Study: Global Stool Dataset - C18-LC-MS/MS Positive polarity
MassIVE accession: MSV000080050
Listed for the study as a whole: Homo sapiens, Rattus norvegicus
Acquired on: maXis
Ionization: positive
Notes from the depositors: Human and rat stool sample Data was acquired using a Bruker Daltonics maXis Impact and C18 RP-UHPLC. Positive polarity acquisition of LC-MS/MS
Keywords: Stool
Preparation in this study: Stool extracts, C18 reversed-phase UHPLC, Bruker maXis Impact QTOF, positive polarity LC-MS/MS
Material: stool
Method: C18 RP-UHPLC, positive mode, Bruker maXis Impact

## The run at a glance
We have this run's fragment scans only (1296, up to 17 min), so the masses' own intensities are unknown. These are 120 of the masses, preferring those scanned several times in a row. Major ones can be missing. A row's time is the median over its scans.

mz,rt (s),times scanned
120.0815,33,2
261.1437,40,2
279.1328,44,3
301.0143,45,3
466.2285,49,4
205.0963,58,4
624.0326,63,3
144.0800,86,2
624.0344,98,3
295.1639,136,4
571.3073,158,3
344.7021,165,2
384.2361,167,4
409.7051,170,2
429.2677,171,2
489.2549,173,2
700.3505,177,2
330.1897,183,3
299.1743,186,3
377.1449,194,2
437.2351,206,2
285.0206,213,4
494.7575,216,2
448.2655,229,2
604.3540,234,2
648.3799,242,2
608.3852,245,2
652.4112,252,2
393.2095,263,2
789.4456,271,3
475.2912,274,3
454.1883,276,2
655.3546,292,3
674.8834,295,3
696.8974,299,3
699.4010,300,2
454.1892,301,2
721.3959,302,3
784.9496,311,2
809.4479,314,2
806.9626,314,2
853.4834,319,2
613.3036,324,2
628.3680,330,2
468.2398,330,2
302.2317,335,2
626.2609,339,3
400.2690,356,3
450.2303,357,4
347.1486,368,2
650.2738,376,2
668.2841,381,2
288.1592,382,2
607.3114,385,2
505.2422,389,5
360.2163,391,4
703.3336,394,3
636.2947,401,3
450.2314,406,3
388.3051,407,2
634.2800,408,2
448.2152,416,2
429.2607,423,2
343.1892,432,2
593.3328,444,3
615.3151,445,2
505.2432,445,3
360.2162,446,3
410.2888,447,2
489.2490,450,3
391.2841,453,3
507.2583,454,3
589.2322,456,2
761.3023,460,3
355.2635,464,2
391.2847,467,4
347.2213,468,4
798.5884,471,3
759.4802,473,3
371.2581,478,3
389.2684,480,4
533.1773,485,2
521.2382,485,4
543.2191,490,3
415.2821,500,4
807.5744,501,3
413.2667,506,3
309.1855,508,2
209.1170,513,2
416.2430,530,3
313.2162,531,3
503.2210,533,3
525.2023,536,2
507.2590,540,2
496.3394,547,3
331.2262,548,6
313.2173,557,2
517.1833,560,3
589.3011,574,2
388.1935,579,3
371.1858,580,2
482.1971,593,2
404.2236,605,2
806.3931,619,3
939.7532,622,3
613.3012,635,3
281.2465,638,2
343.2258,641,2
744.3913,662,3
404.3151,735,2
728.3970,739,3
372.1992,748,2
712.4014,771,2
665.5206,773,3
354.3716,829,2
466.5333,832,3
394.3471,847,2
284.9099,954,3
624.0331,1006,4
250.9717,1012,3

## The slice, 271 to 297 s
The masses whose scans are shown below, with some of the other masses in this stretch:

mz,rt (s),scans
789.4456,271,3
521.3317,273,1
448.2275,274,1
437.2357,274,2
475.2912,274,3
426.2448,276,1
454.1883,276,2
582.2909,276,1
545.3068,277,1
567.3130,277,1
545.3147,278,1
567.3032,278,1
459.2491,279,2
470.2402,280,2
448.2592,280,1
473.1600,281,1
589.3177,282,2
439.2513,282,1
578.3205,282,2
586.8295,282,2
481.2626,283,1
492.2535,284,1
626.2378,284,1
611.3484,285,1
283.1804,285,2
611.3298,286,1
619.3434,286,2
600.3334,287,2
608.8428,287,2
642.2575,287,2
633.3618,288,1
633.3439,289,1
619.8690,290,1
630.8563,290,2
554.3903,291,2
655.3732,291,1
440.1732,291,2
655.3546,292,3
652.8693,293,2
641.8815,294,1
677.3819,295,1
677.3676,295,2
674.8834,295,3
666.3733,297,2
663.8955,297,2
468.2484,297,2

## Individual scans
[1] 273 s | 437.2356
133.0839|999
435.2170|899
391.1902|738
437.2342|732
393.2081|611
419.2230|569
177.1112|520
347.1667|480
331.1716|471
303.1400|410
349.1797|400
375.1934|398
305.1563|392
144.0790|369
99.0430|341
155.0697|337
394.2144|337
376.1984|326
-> C18H38NaO10+; most likely C18H38O10 as [M+Na]+. No structure assigned. Estimated probability 0.72. Likely class: Organooxygen compounds.
Annotated peaks:
- m/z 437.2342 C18H38NaO10+ precursor
- m/z 419.2230 C18H36NaO9+ loss of H2O
- m/z 391.1902 C16H32NaO9+ loss of C2H6O
- m/z 331.1716 C14H28NaO7+ loss of C4H10O3
- m/z 305.1563 C12H26NaO7+ loss of C6H12O3
- m/z 303.1400 C12H24NaO7+ loss of C6H14O3
- m/z 177.1112 C8H17O4+
- m/z 155.0697 C8H11O3+
- m/z 99.0430 C5H7O2+

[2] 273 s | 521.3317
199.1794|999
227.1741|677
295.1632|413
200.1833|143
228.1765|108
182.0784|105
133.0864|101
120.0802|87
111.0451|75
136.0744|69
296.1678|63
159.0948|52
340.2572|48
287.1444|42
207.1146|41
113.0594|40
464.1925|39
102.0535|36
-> C27H45N4O6+; most likely C27H44N4O6 as [M+H]+. No structure assigned. This scan alone may not settle the call. Estimated probability 0.91.
Annotated peaks:
- m/z 340.2572 C18H34N3O3+ loss of C9H11NO3
- m/z 295.1632 C15H23N2O4+
- m/z 227.1741 C12H23N2O2+
- m/z 199.1794 C11H23N2O+
- m/z 136.0744 C8H10NO+
- m/z 120.0802 C8H10N+

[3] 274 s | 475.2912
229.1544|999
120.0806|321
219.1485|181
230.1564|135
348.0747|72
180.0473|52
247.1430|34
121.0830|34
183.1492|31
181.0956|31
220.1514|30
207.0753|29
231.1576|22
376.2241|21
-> C25H39N4O5+; most likely C25H38N4O5 as [M+H]+. No structure assigned. Estimated probability 0.98.
Possible structures for C25H38N4O5 [M+H]+ (probability):
- 0.12 CCC(C)C(NC(=O)C1CCCN1C(=O)C(Cc1ccccc1)NC(=O)C(N)C(C)C)C(=O)O (in silico)
- 0.05 CC(C)CC(NC(=O)C1CCCN1C(=O)C(Cc1ccccc1)NC(=O)C(N)C(C)C)C(=O)O (in silico)
- 0.83 other
Annotated peaks:
- m/z 229.1544 C11H21N2O3+
- m/z 219.1485 C13H19N2O+
- m/z 120.0806 C8H10N+

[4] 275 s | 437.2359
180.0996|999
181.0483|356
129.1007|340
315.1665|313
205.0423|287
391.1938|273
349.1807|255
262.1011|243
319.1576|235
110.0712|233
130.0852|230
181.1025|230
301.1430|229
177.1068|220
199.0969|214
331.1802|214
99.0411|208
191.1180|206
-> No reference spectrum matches. No formula scored well. Neutral losses: C2H6O to 391.1938.

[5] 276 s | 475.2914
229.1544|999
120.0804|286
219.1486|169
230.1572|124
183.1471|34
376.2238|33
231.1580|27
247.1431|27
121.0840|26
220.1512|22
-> C25H39N4O5+; most likely C25H38N4O5 as [M+H]+. No structure assigned. Estimated probability 1.00.
Possible structures for C25H38N4O5 [M+H]+ (probability):
- 0.12 CCC(C)C(NC(=O)C1CCCN1C(=O)C(Cc1ccccc1)NC(=O)C(N)C(C)C)C(=O)O (in silico)
- 0.05 CC(C)CC(NC(=O)C1CCCN1C(=O)C(Cc1ccccc1)NC(=O)C(N)C(C)C)C(=O)O (in silico)
- 0.83 other
Annotated peaks:
- m/z 229.1544 C11H21N2O3+
- m/z 219.1486 C13H19N2O+
- m/z 120.0804 C8H10N+

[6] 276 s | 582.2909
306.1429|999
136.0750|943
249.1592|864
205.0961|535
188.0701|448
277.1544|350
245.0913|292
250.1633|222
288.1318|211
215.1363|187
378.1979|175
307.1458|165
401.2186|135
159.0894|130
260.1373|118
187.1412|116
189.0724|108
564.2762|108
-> C30H40N5O7+; most likely C30H39N5O7 as [M+H]+. No structure assigned. Estimated probability 0.98. Likely class: Polypeptides.
Possible structures for C30H39N5O7 [M+H]+ (probability):
- 0.09 CCC(C)C(NC(=O)C(N)Cc1ccc(O)cc1)C(=O)NC(C(=O)NC(Cc1c[nH]c2ccccc12)C(=O)O)C(C)O (in silico)
- 0.06 CC(C)CC(NC(=O)C(N)Cc1ccc(O)cc1)C(=O)NC(C(=O)NC(Cc1c[nH]c2ccccc12)C(=O)O)C(C)O (in silico)
- 0.85 other
Annotated peaks:
- m/z 564.2762 C30H38N5O6+ loss of H2O
- m/z 378.1979 C14H28N5O7+
- m/z 306.1429 C15H20N3O4+
- m/z 288.1318 C15H18N3O3+
- m/z 277.1544 C15H21N2O3+
- m/z 260.1373 C14H18N3O2+
- m/z 249.1592 C14H21N2O2+
- m/z 245.0913 C13H13N2O3+
- m/z 205.0961 C11H13N2O2+
- m/z 188.0701 C11H10NO2+
- m/z 136.0750 C8H10NO+

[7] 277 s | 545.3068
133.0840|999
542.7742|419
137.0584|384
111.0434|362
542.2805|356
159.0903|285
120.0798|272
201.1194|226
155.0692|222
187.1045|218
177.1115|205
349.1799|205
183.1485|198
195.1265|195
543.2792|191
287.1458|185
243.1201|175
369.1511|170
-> Ion formula probably C22H41N8O8+. The call may need more than this one scan. Estimated probability 0.64.
Annotated peaks:
- m/z 287.1458 C10H19N6O4+
- m/z 243.1201 C8H15N6O3+
- m/z 183.1485 C10H19N2O+
- m/z 177.1115 C8H17O4+
- m/z 159.0903 C10H11N2+
- m/z 155.0692 C8H11O3+
- m/z 137.0584 C8H9O2+
- m/z 120.0798 C8H10N+
- m/z 111.0434 C6H7O2+

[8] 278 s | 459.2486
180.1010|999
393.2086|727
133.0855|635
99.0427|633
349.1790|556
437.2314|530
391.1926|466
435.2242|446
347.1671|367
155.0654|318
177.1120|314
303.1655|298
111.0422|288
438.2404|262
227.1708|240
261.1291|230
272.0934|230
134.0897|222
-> Ion formula probably C25H35N2O6+. Estimated probability 0.55.
Annotated peaks:
- m/z 349.1790 C23H25O3+
- m/z 180.1010 C10H14NO2+
- m/z 155.0654 C3H11N2O5+
- m/z 99.0427 C5H7O2+

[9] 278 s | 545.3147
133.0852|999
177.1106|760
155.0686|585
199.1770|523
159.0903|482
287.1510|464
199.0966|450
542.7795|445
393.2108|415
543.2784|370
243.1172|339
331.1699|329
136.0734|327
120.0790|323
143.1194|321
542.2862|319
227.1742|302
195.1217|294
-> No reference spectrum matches. No formula scored well. Low-mass fragments fit 159.0903 C10H11N2+. Commonly read as 159.0903 (tryptophan immonium), though other structures fit.

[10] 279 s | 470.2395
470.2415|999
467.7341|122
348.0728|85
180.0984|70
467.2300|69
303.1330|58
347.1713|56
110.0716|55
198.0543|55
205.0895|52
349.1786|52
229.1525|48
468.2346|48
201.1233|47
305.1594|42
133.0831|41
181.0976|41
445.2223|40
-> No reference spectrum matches. No formula scored well.

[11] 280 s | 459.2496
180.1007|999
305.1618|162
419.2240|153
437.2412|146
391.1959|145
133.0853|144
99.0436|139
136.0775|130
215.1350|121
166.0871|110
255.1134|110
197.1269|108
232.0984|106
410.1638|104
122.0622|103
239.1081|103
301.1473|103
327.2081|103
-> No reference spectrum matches. No formula scored well. Neutral losses: C5H8O4 to 327.2081.

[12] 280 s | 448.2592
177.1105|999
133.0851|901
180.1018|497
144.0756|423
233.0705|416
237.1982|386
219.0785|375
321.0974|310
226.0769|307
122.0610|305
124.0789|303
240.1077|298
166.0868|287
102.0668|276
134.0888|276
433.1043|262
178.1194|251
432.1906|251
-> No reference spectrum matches. No formula scored well. Low-mass fragments fit 166.0868 C9H12NO2+, 144.0756 C5H10N3O2+.

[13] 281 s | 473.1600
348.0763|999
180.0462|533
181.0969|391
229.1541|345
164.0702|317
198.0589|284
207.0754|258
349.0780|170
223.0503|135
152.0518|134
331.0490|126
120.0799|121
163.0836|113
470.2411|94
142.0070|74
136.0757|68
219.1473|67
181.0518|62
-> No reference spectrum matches. No formula scored well. Low-mass fragments fit 136.0757 C8H10NO+, 120.0799 C8H10N+.

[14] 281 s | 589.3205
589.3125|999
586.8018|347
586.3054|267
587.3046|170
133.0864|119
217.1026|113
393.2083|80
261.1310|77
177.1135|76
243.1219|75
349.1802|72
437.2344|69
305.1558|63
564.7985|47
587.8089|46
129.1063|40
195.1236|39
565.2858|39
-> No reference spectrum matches. No formula scored well. Low-mass fragments fit 133.0864 C6H13O3+. Commonly read as 133.0864 (polyethylene glycol unit), though other structures fit.

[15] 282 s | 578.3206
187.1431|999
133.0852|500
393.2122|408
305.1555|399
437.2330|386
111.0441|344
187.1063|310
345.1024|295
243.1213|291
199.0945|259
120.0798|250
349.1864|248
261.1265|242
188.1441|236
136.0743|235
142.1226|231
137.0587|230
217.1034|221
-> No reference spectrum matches. No formula scored well. Low-mass fragments fit 142.1226 C8H16NO+, 120.0798 C8H10N+, 111.0441 C6H7O2+. Commonly read as 120.0798 (phenylalanine immonium), though other structures fit.

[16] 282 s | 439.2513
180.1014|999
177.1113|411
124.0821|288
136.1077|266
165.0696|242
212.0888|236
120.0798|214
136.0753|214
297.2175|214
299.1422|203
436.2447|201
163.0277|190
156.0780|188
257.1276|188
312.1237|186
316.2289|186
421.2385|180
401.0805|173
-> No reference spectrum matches. No formula scored well. Neutral losses: H2O to 421.2385. Low-mass fragments fit 120.0798 C8H10N+. Commonly read as 120.0798 (phenylalanine immonium), though other structures fit.

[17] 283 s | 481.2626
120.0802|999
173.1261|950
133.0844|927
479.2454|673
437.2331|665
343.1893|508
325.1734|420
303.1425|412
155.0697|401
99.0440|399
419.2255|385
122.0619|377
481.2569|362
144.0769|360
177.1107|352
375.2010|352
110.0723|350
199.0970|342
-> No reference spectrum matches. No formula scored well. Low-mass fragments fit 120.0802 C8H10N+, 99.0440 C5H7O2+. Commonly read as 120.0802 (phenylalanine immonium), though other structures fit.

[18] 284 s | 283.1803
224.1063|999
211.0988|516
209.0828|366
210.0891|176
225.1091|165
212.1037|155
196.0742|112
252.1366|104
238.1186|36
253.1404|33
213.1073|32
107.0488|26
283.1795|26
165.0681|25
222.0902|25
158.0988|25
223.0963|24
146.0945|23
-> C18H23N2O+; most likely C18H22N2O as [M+H]+. No structure assigned. Estimated probability 0.97. Likely class: Benzazepines.
Possible structures for C18H22N2O [M+H]+ (probability):
- 0.45 CNCCCN1c2ccccc2CCc2cc(O)ccc21
- 0.05 CNCCCN1c2ccccc2CCc2ccc(O)cc21 (in silico)
- 0.50 other
Annotated peaks:
- m/z 283.1795 C18H23N2O+ precursor
- m/z 252.1366 C17H18NO+ loss of CH5N
- m/z 224.1063 C15H14NO+ loss of C3H9N
- m/z 211.0988 C14H13NO+•
- m/z 209.0828 C14H11NO+•
- m/z 196.0742 C13H10NO+ loss of C5H13N

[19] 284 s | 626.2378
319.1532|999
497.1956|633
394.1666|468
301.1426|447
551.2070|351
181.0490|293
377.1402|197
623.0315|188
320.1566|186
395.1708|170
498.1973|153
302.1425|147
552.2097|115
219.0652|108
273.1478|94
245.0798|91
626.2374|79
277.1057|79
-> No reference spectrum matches. No formula scored well. Neutral losses: C2H5NO2 to 551.2070, C5H7NO3 to 497.1956.

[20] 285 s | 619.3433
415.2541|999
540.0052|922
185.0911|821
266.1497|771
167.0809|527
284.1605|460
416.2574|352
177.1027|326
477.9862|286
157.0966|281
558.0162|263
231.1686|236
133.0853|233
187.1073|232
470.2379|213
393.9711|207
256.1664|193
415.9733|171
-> C30H47N6O8+; most likely C30H46N6O8 as [M+H]+. No structure assigned. Estimated probability 0.72.
Annotated peaks:
- m/z 470.2379 C24H32N5O5+ loss of C6H15NO3
- m/z 415.2541 C19H35N4O6+
- m/z 284.1605 C13H22N3O4+
- m/z 266.1497 C13H20N3O3+
- m/z 231.1686 C11H23N2O3+
- m/z 187.1073 C8H15N2O3+
- m/z 185.0911 C8H13N2O3+
- m/z 177.1027 C10H13N2O+
- m/z 167.0809 C8H11N2O2+
- m/z 157.0966 C7H13N2O2+

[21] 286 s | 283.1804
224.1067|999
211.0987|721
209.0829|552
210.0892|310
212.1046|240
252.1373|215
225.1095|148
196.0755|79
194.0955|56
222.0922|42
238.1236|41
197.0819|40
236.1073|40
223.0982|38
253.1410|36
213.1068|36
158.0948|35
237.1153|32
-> C18H23N2O+; most likely C18H22N2O as [M+H]+. No structure assigned. Estimated probability 0.97. Likely class: Benzazepines.
Possible structures for C18H22N2O [M+H]+ (probability):
- 0.45 CNCCCN1c2ccccc2CCc2cc(O)ccc21
- 0.05 CNCCCN1c2ccccc2CCc2ccc(O)cc21 (in silico)
- 0.50 other
Annotated peaks:
- m/z 252.1373 C17H18NO+ loss of CH5N
- m/z 224.1067 C15H14NO+ loss of C3H9N
- m/z 211.0987 C14H13NO+•
- m/z 209.0829 C14H11NO+•
- m/z 196.0755 C13H10NO+ loss of C5H13N
- m/z 194.0955 C14H12N+ loss of C4H11NO

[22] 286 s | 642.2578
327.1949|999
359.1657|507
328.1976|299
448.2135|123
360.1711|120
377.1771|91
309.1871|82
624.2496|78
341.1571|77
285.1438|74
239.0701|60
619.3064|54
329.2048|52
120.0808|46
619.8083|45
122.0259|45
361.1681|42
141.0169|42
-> C29H34F2N9O6+ fits the precursor's mass; [M+H]+ of C29H33F2N9O6. Structure not assigned.
Annotated peaks:
- m/z 624.2496 C29H32F2N9O5+ loss of H2O
- m/z 141.0169 C6H5O4+

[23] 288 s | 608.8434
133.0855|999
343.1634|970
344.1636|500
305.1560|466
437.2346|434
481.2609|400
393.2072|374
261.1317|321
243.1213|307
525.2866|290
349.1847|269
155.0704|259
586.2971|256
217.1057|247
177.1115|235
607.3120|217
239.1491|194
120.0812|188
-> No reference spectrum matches. No formula scored well. Low-mass fragments fit 155.0704 C8H11O3+, 120.0812 C8H10N+. Commonly read as 120.0812 (phenylalanine immonium), though other structures fit.

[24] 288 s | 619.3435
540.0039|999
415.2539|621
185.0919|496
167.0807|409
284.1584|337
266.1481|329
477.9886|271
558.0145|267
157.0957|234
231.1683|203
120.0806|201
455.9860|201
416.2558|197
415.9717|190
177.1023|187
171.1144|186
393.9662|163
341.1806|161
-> C30H47N6O8+; most likely C30H46N6O8 as [M+H]+. No structure assigned. Estimated probability 0.73.
Annotated peaks:
- m/z 415.2539 C19H35N4O6+
- m/z 341.1806 C15H25N4O5+
- m/z 266.1481 C13H20N3O3+
- m/z 185.0919 C8H13N2O3+
- m/z 177.1023 C10H13N2O+
- m/z 167.0807 C8H11N2O2+
- m/z 157.0957 C7H13N2O2+
- m/z 120.0806 C8H10N+

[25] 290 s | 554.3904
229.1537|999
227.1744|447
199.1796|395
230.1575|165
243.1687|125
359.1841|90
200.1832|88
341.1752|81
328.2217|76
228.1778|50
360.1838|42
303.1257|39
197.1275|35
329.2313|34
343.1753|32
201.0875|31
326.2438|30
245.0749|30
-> C28H52N5O6+; most likely C28H51N5O6 as [M+H]+. No structure assigned. Estimated probability 0.93. Likely class: Polypeptides.
Annotated peaks:
- m/z 328.2217 C16H30N3O4+
- m/z 243.1687 C12H23N2O3+
- m/z 229.1537 C11H21N2O3+
- m/z 227.1744 C12H23N2O2+
- m/z 199.1796 C11H23N2O+

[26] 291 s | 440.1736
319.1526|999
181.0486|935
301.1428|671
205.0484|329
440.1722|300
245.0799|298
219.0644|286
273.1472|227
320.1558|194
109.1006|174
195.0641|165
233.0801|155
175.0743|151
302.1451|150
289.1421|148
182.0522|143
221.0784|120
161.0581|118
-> Ion formula probably C21H30NO7S+. Estimated probability 0.69.
Annotated peaks:
- m/z 440.1722 C21H30NO7S+ precursor
- m/z 319.1526 C18H23O5+ loss of C3H7NO2S
- m/z 301.1428 C18H21O4+ loss of C3H9NO3S
- m/z 289.1421 C17H21O4+ loss of C4H9NO3S
- m/z 273.1472 C17H21O3+ loss of C4H9NO4S
- m/z 245.0799 C14H13O4+ loss of C7H17NO3S
- m/z 233.0801 C13H13O4+
- m/z 219.0644 C12H11O4+
- m/z 205.0484 C11H9O4+
- m/z 195.0641 C10H11O4+
- m/z 181.0486 C9H9O4+
- m/z 175.0743 C11H11O2+
- m/z 109.1006 C8H13+

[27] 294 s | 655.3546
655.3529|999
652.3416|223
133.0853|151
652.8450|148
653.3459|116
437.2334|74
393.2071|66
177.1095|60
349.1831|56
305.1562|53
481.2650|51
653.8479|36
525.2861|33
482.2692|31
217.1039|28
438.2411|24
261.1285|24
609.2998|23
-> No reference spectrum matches. No formula scored well.

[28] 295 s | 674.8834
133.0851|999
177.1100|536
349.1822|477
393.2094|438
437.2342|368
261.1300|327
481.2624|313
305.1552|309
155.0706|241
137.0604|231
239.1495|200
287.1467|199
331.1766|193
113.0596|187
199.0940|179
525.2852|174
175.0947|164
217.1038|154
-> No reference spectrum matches. No formula scored well. Low-mass fragments fit 155.0706 C8H11O3+, 113.0596 C6H9O2+.

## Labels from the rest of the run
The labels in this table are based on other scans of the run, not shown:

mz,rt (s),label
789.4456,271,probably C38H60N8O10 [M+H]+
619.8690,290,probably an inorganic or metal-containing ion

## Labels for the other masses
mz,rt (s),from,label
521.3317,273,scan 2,probably C27H44N4O6 [M+H]+
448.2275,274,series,"likely an ethoxylated polymer, one of a series 44.026 Da apart in neutral mass"
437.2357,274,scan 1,"probably C18H38O10 [M+Na]+, in a PEG-type series, so probably a contaminant"
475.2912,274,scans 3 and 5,probably C25H38N4O5 [M+H]+
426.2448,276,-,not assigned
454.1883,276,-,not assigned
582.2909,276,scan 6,probably C30H39N5O7 [M+H]+
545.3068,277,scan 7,tentatively C22H41N8O8+
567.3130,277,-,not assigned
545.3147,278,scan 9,not assigned
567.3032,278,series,"likely an ethoxylated polymer, one of a series 44.026 Da apart in neutral mass"
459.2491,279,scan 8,tentatively C25H35N2O6+
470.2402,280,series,"likely an ethoxylated polymer, one of a series 44.026 Da apart in neutral mass"
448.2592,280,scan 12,not assigned
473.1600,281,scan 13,not assigned
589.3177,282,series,"likely an ethoxylated polymer, one of a series 44.026 Da apart in neutral mass"
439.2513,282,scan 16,not assigned
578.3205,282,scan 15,not assigned
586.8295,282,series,"likely an ethoxylated polymer, one of a series 44.026 Da apart in neutral mass"
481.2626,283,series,"likely an ethoxylated polymer, one of a series 44.026 Da apart in neutral mass"
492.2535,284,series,"likely an ethoxylated polymer, one of a series 44.026 Da apart in neutral mass"
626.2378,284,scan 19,not assigned
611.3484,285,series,"likely an ethoxylated polymer, one of a series 44.026 Da apart in neutral mass"
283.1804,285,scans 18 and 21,probably C18H22N2O [M+H]+
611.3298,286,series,"likely an ethoxylated polymer, one of a series 44.026 Da apart in neutral mass"
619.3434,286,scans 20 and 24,probably C30H46N6O8 [M+H]+
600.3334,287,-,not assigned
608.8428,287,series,"likely an ethoxylated polymer, one of a series 44.026 Da apart in neutral mass"
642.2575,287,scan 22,probably C29H33F2N9O6 [M+H]+
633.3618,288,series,"likely an ethoxylated polymer, one of a series 44.026 Da apart in neutral mass"
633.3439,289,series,"likely an ethoxylated polymer, one of a series 44.026 Da apart in neutral mass"
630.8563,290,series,"likely an ethoxylated polymer, one of a series 44.026 Da apart in neutral mass"
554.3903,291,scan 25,probably C28H51N5O6 [M+H]+
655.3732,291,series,"likely an ethoxylated polymer, one of a series 44.026 Da apart in neutral mass"
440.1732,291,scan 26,tentatively C21H30NO7S+
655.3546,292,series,"likely an ethoxylated polymer, one of a series 44.026 Da apart in neutral mass"
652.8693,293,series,"likely an ethoxylated polymer, one of a series 44.026 Da apart in neutral mass"
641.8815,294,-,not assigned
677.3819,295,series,"likely an ethoxylated polymer, one of a series 44.026 Da apart in neutral mass"
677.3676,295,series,"likely an ethoxylated polymer, one of a series 44.026 Da apart in neutral mass"
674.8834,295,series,"likely an ethoxylated polymer, one of a series 44.026 Da apart in neutral mass"
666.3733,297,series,"likely an ethoxylated polymer, one of a series 44.026 Da apart in neutral mass"
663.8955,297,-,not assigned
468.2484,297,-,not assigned